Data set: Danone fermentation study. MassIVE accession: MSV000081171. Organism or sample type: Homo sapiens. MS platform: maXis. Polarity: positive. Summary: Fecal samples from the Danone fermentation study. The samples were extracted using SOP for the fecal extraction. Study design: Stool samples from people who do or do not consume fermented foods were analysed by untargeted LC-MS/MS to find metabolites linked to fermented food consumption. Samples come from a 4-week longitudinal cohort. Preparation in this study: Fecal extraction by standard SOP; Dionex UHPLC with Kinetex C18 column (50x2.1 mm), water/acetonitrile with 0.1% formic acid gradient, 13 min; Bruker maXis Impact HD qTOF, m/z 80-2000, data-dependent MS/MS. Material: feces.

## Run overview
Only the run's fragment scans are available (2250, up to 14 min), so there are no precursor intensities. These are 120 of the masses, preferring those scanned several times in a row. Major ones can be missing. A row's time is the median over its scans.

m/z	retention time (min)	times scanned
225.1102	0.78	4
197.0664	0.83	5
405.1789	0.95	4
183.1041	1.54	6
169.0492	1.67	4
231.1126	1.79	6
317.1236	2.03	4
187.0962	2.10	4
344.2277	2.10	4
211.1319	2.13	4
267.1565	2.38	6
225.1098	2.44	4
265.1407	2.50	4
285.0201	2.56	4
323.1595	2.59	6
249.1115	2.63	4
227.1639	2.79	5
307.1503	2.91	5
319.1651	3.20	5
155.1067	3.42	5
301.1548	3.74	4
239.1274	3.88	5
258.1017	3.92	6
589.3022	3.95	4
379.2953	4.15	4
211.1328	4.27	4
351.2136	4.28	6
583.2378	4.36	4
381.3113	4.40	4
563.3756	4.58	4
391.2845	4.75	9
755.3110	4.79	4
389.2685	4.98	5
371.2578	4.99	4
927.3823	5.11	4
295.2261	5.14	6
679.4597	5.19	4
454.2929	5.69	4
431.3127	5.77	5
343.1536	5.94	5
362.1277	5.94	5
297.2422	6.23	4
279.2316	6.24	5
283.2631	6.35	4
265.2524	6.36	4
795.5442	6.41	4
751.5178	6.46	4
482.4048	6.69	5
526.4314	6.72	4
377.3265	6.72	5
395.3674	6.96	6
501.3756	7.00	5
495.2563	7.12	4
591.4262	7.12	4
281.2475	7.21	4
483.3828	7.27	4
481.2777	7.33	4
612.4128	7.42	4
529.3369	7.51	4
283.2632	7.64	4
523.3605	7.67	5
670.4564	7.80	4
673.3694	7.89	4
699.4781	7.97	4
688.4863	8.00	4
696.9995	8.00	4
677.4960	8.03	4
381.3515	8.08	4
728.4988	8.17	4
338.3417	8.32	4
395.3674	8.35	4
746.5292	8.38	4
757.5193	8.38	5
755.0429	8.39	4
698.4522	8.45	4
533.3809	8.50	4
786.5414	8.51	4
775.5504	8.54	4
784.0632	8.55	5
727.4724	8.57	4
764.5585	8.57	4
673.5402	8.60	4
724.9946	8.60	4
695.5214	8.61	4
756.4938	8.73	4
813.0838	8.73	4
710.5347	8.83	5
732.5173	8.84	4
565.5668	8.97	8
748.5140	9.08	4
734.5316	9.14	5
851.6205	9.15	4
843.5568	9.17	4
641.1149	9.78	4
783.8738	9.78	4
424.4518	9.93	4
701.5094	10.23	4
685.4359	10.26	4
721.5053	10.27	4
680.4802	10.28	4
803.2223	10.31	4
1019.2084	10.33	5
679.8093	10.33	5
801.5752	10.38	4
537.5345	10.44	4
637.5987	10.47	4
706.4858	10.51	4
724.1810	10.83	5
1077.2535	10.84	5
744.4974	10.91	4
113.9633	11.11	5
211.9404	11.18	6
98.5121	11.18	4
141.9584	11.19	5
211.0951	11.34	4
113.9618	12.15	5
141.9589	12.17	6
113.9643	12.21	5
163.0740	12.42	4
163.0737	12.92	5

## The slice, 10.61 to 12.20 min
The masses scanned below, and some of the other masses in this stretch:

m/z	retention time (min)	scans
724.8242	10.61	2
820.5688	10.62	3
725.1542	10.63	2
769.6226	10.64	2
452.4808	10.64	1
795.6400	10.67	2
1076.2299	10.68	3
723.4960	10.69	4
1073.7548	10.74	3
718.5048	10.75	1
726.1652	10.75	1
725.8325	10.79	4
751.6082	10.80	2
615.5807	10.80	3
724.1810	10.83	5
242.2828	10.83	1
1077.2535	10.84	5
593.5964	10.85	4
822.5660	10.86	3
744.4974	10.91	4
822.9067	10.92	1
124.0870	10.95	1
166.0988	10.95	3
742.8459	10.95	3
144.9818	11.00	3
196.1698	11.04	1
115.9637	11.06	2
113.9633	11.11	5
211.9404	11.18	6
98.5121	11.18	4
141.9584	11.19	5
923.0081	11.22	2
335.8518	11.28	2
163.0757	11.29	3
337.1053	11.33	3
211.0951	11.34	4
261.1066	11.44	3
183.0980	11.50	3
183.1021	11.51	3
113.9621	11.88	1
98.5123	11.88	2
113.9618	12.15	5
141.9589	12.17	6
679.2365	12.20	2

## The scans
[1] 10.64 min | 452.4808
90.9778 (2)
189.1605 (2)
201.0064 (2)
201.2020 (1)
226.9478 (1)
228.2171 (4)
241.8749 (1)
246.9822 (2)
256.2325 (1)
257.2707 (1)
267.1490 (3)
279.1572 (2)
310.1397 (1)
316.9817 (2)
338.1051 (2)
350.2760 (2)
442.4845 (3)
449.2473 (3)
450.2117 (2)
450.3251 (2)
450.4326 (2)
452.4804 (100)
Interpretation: Tentative composition C30H62NO+. This scan alone may not settle the call.

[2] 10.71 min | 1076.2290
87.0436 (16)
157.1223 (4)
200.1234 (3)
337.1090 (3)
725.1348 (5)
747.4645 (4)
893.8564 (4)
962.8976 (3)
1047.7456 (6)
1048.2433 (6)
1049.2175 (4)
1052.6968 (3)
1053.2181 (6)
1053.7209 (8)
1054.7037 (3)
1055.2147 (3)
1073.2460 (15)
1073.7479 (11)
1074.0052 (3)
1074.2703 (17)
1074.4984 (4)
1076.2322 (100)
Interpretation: Losses from the precursor: HCN to 1049.2175. Small ions: 157.1223 C9H17O2+, 87.0436 C4H7O2+. No formula scored well. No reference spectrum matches.

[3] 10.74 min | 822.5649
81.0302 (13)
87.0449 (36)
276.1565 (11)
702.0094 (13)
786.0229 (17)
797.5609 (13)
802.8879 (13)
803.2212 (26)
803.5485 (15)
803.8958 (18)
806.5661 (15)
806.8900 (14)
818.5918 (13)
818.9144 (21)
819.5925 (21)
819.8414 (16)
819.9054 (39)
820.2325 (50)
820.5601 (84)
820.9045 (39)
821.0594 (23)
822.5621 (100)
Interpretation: Small ions: 87.0449 C4H7O2+. No formula scored well. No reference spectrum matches.

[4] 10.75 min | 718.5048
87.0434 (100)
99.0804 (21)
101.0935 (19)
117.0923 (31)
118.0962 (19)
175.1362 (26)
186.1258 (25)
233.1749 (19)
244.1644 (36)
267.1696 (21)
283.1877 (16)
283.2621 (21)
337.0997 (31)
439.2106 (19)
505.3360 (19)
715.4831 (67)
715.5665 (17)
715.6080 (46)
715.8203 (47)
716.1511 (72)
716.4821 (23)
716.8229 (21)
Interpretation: Small ions: 118.0962 C4H12N3O+, 87.0434 C4H7O2+. No formula scored well. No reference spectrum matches.

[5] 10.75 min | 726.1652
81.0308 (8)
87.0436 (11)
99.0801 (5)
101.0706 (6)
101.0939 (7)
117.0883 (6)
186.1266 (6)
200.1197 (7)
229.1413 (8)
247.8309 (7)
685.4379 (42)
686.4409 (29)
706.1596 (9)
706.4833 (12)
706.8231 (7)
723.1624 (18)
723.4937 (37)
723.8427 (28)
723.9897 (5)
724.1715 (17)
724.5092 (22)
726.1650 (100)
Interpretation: Losses from the precursor: HF to 706.1596. Small ions: 101.0706 C4H9N2O+, 87.0436 C4H7O2+. No formula scored well. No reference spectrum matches.

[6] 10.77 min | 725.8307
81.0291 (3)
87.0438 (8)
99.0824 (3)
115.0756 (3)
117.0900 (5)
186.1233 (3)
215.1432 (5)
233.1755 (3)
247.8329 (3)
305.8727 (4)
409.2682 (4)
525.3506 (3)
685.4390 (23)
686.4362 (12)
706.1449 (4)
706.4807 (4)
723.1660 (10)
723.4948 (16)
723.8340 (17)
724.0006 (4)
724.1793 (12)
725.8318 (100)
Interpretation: Small ions: 115.0756 C6H11O2+, 87.0438 C4H7O2+. No formula scored well. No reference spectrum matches.

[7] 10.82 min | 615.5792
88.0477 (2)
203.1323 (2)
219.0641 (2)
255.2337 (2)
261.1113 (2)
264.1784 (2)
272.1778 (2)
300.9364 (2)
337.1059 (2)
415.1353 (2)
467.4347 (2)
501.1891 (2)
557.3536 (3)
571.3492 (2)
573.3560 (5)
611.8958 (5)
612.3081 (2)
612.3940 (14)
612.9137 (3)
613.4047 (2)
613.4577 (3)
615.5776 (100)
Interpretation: Tentative composition C38H76N2NaO2+. This ion alone may not settle the call.

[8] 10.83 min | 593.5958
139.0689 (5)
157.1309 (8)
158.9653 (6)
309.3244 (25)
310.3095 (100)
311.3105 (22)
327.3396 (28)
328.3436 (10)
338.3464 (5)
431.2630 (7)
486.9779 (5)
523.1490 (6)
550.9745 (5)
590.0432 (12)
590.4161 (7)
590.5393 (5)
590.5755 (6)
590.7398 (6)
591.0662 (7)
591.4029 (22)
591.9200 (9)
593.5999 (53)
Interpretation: C38H77N2O2+; most likely C38H76N2O2 as [M+H]+. No structure assigned. Likely class: Fatty Acyls.
Peak assignments: 309.3244: C20H41N2+ | 310.3095: C20H40NO+ | 593.5999: precursor
Possible structures for C38H76N2O2 [M+H]+ (probability): CCCCCCCCCCCCCCCCCC(=O)NCCNC(=O)CCCCCCCCCCCCCCCCC 0.43 | CC(C)CCCCCCCCCCCCCCC(=O)NCCNC(=O)CCCCCCCCCCCCCCC(C)C 0.09 | none of these 0.48

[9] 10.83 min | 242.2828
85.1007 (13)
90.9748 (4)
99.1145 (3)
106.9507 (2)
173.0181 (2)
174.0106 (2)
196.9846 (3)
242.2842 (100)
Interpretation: Tentative composition C16H36N+.

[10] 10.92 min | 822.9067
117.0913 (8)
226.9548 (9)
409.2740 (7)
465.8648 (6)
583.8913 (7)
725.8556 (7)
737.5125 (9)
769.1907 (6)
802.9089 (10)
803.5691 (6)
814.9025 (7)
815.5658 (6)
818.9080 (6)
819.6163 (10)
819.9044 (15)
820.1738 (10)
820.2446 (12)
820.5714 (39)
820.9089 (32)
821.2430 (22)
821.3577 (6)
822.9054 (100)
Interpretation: Small ions: 117.0913 C6H13O2+. No formula scored well. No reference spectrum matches.

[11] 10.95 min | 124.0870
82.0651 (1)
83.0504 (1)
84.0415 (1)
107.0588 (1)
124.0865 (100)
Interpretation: Ion formula C6H10N3+; adduct and structure open. This scan alone may not settle the call.

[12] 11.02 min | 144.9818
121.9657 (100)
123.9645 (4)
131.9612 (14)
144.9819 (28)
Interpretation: Likely inorganic or metal-containing ion.

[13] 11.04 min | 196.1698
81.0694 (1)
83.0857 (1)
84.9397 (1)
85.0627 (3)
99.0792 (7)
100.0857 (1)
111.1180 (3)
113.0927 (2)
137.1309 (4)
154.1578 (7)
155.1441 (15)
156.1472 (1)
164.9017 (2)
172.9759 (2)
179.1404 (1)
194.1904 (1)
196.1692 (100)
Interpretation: Ion formula C12H22NO+; adduct and structure open. This scan alone may not settle the call.

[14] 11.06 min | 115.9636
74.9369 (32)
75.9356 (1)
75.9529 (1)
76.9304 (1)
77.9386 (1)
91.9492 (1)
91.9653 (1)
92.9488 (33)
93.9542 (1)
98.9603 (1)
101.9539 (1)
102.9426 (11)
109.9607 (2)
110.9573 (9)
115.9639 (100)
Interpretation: Likely inorganic or metal-containing ion.

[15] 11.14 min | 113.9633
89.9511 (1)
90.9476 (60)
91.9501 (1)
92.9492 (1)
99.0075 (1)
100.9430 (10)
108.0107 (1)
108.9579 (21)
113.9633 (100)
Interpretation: Likely inorganic or metal-containing ion.

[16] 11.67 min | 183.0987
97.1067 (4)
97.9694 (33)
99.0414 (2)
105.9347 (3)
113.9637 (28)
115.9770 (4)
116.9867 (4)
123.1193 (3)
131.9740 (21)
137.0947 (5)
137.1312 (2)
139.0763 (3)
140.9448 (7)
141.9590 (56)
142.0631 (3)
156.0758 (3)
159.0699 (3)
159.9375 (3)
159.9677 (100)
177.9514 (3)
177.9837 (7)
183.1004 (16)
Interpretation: Likely inorganic or metal-containing ion.

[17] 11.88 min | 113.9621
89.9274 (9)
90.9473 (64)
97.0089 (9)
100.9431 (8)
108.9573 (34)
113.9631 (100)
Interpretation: Likely inorganic or metal-containing ion.

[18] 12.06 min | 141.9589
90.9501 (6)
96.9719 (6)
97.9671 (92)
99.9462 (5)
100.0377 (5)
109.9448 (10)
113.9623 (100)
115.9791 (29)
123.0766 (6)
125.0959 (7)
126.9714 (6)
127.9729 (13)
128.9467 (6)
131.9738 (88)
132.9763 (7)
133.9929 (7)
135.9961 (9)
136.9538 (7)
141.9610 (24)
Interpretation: Likely inorganic or metal-containing ion.

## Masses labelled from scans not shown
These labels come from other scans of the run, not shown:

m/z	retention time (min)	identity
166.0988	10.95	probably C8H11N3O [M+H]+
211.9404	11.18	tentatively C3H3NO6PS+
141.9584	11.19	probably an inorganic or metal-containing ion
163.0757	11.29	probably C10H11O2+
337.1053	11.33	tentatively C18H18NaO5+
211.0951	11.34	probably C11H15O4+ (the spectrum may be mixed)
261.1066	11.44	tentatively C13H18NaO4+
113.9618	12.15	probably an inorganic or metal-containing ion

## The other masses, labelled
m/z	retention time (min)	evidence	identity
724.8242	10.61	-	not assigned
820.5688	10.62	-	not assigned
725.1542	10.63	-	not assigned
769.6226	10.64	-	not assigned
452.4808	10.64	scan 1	tentatively C30H62NO+
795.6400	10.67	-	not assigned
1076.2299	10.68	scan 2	not assigned
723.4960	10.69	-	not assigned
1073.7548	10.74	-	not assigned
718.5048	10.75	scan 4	not assigned
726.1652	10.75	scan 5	not assigned
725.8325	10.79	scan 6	not assigned
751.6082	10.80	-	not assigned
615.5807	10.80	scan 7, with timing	probably [M+Na]+ of the molecule that gives 593.5964 (C38H76N2O2)
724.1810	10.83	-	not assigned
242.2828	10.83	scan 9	tentatively C16H36N+
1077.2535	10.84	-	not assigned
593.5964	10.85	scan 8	probably C38H76N2O2 [M+H]+
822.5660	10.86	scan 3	not assigned
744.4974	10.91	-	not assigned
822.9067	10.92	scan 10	not assigned
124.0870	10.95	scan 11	probably C6H10N3+
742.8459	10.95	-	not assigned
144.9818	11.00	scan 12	probably an inorganic or metal-containing ion
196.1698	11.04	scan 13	probably C12H22NO+
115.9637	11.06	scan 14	probably an inorganic or metal-containing ion
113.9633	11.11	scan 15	probably an inorganic or metal-containing ion
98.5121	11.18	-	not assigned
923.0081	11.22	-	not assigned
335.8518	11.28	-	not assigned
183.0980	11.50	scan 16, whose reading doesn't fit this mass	not assigned
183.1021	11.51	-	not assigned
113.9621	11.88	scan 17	probably an inorganic or metal-containing ion
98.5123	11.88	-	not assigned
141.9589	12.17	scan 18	probably an inorganic or metal-containing ion
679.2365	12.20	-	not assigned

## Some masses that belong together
- At 10.85 min, 2 masses probably come from one molecule, C38H76N2O2: 593.5964 [M+H]+ and 615.5807 [M+Na]+.